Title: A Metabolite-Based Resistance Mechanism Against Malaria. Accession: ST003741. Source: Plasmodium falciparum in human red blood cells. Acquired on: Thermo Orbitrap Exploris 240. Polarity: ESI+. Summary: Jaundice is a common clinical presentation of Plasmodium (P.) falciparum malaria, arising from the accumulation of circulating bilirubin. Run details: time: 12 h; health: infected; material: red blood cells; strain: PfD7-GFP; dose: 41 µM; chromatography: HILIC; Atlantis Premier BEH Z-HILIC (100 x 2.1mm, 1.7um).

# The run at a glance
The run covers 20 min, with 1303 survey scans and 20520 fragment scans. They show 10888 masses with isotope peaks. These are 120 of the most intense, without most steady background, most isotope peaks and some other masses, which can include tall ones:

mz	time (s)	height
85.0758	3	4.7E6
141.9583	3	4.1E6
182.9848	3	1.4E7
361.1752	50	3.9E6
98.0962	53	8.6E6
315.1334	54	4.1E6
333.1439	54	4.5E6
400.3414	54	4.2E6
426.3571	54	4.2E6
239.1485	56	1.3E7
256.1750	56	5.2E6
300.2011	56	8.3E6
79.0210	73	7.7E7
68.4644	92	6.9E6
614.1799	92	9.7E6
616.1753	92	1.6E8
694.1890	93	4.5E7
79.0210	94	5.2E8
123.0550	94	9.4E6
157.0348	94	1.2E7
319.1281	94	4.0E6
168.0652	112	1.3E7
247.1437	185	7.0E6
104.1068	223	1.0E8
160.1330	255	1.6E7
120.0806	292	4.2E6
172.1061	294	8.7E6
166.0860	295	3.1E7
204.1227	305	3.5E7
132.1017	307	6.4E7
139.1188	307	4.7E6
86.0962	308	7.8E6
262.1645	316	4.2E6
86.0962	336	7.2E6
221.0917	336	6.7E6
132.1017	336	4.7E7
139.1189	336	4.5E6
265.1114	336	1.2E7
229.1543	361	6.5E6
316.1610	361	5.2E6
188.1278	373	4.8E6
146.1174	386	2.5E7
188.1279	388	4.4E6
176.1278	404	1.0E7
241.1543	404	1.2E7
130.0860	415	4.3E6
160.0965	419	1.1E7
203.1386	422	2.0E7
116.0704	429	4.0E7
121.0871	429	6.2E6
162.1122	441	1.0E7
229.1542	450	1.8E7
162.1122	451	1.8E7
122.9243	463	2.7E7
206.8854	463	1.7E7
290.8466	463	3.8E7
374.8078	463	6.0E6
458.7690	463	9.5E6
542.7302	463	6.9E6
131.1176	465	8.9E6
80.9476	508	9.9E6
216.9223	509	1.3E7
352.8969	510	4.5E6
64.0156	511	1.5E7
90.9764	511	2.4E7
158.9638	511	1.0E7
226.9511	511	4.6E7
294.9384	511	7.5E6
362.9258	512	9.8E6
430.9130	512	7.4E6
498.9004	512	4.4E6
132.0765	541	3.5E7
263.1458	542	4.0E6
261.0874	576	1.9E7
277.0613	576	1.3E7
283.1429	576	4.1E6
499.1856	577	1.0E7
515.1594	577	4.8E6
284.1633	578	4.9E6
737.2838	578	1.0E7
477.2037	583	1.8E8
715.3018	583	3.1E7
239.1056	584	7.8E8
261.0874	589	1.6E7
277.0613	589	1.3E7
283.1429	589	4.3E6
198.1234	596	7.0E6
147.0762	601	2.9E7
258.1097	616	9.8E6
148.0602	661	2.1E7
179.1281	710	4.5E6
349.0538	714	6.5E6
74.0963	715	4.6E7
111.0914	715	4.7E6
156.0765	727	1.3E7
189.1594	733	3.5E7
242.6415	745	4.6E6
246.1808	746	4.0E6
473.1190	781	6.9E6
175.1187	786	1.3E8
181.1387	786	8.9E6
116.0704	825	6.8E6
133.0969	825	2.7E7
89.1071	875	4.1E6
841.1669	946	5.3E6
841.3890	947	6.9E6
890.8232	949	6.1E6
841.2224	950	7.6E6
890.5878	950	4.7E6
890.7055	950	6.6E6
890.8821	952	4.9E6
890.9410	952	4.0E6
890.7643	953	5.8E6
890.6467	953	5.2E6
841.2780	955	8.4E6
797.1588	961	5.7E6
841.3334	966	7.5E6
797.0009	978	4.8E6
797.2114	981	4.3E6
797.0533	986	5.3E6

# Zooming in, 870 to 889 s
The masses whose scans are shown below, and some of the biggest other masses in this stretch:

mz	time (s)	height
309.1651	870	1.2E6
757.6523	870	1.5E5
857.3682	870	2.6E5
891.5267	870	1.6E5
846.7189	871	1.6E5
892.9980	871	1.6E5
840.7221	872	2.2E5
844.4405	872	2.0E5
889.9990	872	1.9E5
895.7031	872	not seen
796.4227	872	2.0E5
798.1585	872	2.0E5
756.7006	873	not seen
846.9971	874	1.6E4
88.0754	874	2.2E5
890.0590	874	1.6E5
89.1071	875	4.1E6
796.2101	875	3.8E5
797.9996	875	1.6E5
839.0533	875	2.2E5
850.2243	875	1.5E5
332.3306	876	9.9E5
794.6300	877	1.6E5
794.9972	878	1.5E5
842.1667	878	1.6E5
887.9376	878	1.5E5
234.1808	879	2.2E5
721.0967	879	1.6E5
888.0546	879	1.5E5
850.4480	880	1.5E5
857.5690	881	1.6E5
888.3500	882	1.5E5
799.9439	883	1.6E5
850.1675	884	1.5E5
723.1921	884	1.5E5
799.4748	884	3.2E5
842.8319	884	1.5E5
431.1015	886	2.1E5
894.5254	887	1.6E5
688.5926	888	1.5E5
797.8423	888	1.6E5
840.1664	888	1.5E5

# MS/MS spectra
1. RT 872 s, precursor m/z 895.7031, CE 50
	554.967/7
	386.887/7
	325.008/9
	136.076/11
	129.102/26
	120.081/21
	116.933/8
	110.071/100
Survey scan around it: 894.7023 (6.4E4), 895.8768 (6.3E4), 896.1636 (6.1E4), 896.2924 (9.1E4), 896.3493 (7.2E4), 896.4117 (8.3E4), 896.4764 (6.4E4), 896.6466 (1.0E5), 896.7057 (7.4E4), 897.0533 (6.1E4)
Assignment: Fragments with one fitting formula: 136.076 C8H10NO+, 129.102 C6H13N2O+, 110.071 C5H8N3+.

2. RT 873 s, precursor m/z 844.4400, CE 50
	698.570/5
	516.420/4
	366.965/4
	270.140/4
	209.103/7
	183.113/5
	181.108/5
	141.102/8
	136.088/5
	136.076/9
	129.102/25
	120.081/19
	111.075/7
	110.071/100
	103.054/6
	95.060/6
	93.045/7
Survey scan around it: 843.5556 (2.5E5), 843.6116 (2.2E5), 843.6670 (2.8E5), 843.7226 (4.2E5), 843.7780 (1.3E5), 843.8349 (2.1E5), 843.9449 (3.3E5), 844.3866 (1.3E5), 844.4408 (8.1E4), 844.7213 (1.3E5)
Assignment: Tentative composition C37H58N13O10+. This scan alone may not settle the call. The spectrum may be mixed.
Peaks:
93.045 C5H5N2+
95.060 C5H7N2+
103.054 C8H7+
110.071 C5H8N3+
120.081 C8H10N+
129.102 C6H13N2O+
136.076 C8H10NO+
141.102 C7H13N2O+
181.108 C8H13N4O+
183.113 C9H15N2O2+
209.103 C9H13N4O2+
516.420 C21H50N13O2+

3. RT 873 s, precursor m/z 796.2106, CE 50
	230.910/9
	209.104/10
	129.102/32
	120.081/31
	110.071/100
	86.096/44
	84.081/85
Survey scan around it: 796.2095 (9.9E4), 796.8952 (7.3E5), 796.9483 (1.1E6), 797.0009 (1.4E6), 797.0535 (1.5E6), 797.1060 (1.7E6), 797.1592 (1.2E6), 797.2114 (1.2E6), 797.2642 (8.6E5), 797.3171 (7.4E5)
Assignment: Fragments with one fitting formula: 129.102 C6H13N2O+, 120.081 C8H10N+, 110.071 C5H8N3+, 86.096 C5H12N+, 84.081 C5H10N+. The spectrum may be mixed.

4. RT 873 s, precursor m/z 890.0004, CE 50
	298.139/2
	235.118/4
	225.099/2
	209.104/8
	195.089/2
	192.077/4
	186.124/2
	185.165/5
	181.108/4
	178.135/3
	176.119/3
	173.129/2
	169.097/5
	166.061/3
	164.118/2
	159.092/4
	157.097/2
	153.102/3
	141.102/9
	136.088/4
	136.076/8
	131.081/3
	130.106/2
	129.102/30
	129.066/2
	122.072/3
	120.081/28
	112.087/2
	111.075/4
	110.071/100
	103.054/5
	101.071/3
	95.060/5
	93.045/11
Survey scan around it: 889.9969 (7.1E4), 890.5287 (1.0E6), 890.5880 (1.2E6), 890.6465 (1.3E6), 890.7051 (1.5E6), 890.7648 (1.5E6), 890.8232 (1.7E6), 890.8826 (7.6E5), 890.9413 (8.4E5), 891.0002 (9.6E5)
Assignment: Fragments with one fitting formula: 169.097 C8H13N2O2+, 141.102 C7H13N2O+, 136.076 C8H10NO+, 129.102 C6H13N2O+, 120.081 C8H10N+, 110.071 C5H8N3+, 95.060 C5H7N2+, 93.045 C5H5N2+. The spectrum may be mixed.

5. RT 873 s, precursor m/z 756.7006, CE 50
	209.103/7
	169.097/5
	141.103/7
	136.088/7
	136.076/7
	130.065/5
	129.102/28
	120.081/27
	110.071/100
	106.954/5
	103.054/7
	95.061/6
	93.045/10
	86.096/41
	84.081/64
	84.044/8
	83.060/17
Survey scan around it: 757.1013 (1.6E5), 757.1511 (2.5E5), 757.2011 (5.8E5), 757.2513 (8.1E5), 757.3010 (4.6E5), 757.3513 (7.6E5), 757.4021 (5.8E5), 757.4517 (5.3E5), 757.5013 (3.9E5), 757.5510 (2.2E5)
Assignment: Fragments with one fitting formula: 169.097 C8H13N2O2+, 136.076 C8H10NO+, 130.065 C9H8N+, 129.102 C6H13N2O+, 120.081 C8H10N+, 110.071 C5H8N3+, 103.054 C8H7+, 93.045 C5H5N2+, 86.096 C5H12N+, 84.081 C5H10N+, 84.044 C4H6NO+, 83.060 C4H7N2+.

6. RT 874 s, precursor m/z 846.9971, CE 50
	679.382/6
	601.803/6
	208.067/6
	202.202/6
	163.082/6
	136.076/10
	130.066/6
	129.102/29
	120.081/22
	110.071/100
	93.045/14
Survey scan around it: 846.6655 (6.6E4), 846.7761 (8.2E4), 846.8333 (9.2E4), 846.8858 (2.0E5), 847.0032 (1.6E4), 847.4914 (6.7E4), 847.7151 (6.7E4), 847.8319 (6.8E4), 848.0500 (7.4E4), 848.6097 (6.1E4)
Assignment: Fragments with one fitting formula: 136.076 C8H10NO+, 129.102 C6H13N2O+, 120.081 C8H10N+, 110.071 C5H8N3+, 93.045 C5H5N2+. The spectrum may be mixed.

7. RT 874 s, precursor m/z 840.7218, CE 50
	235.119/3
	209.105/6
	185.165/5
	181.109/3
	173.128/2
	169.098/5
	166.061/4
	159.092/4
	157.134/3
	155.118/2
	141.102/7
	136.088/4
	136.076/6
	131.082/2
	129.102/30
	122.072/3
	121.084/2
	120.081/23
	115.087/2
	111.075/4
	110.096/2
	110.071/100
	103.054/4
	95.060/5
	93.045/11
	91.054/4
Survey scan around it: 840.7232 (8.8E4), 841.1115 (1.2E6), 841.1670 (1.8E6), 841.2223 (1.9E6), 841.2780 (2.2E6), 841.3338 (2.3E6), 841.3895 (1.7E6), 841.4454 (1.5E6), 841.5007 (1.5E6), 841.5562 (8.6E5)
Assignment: Fragments with one fitting formula: 141.102 C7H13N2O+, 136.076 C8H10NO+, 129.102 C6H13N2O+, 120.081 C8H10N+, 110.071 C5H8N3+, 93.045 C5H5N2+. The spectrum may be mixed.

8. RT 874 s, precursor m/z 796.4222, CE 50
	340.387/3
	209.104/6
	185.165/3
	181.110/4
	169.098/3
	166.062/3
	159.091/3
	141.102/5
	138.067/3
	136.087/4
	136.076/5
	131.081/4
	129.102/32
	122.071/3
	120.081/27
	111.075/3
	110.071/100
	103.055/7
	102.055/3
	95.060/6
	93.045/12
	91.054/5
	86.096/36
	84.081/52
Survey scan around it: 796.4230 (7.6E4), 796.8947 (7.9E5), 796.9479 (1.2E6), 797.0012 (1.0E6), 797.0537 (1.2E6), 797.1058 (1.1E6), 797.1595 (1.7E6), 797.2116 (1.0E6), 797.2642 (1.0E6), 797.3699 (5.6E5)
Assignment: Fragments with one fitting formula: 141.102 C7H13N2O+, 136.076 C8H10NO+, 129.102 C6H13N2O+, 120.081 C8H10N+, 110.071 C5H8N3+, 103.055 C8H7+, 95.060 C5H7N2+, 93.045 C5H5N2+, 91.054 C7H7+, 86.096 C5H12N+, 84.081 C5H10N+. The spectrum may be mixed.

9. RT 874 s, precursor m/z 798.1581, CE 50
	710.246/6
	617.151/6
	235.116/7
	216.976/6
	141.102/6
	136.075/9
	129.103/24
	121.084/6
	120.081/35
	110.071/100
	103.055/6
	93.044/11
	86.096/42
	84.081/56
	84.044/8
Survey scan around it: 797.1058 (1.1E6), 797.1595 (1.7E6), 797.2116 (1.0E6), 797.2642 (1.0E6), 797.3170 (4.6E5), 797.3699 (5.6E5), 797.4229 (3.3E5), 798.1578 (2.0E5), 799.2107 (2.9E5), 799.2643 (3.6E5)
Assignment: Fragments with one fitting formula: 141.102 C7H13N2O+, 136.075 C8H10NO+, 129.103 C6H13N2O+, 120.081 C8H10N+, 110.071 C5H8N3+, 93.044 C5H5N2+, 86.096 C5H12N+, 84.081 C5H10N+, 84.044 C4H6NO+. The spectrum may be mixed.

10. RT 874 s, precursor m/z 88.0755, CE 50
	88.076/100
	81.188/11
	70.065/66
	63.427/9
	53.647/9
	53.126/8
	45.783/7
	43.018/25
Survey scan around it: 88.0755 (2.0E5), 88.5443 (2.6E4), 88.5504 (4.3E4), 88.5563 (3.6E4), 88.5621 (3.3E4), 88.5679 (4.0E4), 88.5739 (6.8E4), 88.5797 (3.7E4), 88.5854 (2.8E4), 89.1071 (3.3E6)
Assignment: Ion C4H10NO+, likely [M+H]+ of C4H9NO; structure open. The spectrum may be mixed.
Peaks:
43.018 C2H3O+ (loss of C2H7N)
70.065 C4H8N+ (loss of H2O)
88.076 C4H10NO+ precursor
Candidates for C4H9NO [M+H]+, with the chance of each:
Dimethylacetamide, CC(=O)N(C)C, p=24%
3-aminobutan-2-one, CC(=O)C(C)N, p=7%
pyrrolidin-3-ol, OC1CCNC1, p=4%
2-(1-Aziridinyl)ethanol, OCCN1CC1, p=3%
something else, p=62%

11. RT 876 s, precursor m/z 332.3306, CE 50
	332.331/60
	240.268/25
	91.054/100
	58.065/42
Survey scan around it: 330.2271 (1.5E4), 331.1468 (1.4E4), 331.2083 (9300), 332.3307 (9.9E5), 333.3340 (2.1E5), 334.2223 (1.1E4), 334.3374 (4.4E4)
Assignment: Composition C23H42N+; not identified further. Likely class: Benzene and substituted derivatives.
Peaks:
58.065 C3H8N+
91.054 C7H7+
240.268 C16H34N+ (loss of C7H8)
332.331 C23H42N+ precursor

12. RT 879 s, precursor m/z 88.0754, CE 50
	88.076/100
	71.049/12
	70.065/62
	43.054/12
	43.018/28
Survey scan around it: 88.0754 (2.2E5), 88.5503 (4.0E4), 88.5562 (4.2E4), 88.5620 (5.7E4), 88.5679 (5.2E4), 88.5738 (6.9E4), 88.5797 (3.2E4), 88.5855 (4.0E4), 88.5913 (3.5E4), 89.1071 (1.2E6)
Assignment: Ion C4H10NO+, likely [M+H]+ of C4H9NO; structure open.
Peaks:
43.018 C2H3O+ (loss of C2H7N)
43.054 C3H7+ (loss of CH3NO)
70.065 C4H8N+ (loss of H2O)
71.049 C4H7O+ (loss of NH3)
88.076 C4H10NO+ precursor
Candidates for C4H9NO [M+H]+, with the chance of each:
3-aminobutan-2-one, CC(=O)C(C)N, p=19%
something else, p=81%

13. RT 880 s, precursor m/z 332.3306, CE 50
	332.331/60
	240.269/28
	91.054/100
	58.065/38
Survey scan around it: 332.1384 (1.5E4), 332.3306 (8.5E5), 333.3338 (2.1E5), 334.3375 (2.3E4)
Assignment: Benzyl-dimethyl-tetradecylammonium, CCCCCCCCCCCCCC[N+](C)(C)Cc1ccccc1 or a close isomer (C23H42N, [M]+). Likely class: Benzene and substituted derivatives.
Peaks:
58.065 C3H8N+
91.054 C7H7+
240.269 C16H34N+ (loss of C7H8)
332.331 C23H42N+ precursor

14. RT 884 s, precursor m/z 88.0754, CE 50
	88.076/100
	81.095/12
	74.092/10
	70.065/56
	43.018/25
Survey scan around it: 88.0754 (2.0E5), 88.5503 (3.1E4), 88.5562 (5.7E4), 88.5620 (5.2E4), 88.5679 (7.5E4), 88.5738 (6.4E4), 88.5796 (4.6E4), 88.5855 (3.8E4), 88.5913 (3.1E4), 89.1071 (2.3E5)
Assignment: Ion C4H10NO+, likely [M+H]+ of C4H9NO; structure open. The spectrum may be mixed.
Peaks:
43.018 C2H3O+ (loss of C2H7N)
70.065 C4H8N+ (loss of H2O)
88.076 C4H10NO+ precursor
Candidates for C4H9NO [M+H]+, with the chance of each:
2-(1-Aziridinyl)ethanol, OCCN1CC1, p=32%
3-aminobut-3-en-2-ol, C=C(N)C(C)O, p=3%
(1-methylaziridin-2-yl)methanol, CN1CC1CO, p=3%
something else, p=62%

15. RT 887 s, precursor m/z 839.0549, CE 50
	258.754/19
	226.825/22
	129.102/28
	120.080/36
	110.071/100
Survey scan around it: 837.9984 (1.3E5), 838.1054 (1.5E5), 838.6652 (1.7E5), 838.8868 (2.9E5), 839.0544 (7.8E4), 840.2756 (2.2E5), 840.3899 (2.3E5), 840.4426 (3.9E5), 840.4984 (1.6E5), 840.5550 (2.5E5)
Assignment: Fragments with one fitting formula: 129.102 C6H13N2O+, 120.080 C8H10N+, 110.071 C5H8N3+. The spectrum may be mixed.

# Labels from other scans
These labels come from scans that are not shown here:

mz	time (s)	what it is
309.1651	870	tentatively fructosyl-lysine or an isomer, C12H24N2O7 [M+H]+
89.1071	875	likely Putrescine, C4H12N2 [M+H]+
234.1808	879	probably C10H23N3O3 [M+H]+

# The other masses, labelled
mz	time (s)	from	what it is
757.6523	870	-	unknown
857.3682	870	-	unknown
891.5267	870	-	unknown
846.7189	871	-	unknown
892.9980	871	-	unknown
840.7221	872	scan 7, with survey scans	probably an isotope peak of 840.2210
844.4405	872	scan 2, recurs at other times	tentatively C37H58N13O10+ (the spectrum may be mixed) (perhaps background, or a peak's tail)
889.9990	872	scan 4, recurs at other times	unknown (perhaps background, or a peak's tail)
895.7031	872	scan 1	unknown
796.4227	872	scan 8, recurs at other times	unknown (perhaps background, or a peak's tail)
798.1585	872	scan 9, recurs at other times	unknown (perhaps background, or a peak's tail)
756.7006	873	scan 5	unknown
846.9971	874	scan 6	unknown
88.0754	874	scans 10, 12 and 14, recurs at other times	probably C4H9NO [M+H]+ (the spectrum may be mixed) (perhaps background, or a peak's tail)
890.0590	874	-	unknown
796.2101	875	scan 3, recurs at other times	unknown (perhaps background, or a peak's tail)
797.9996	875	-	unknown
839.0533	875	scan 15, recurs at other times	unknown (perhaps background, or a peak's tail)
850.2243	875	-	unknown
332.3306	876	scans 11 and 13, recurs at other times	Benzyl-dimethyl-tetradecylammonium or an isomer, C23H42N [M]+, usually a lab contaminant (perhaps background, or a peak's tail)
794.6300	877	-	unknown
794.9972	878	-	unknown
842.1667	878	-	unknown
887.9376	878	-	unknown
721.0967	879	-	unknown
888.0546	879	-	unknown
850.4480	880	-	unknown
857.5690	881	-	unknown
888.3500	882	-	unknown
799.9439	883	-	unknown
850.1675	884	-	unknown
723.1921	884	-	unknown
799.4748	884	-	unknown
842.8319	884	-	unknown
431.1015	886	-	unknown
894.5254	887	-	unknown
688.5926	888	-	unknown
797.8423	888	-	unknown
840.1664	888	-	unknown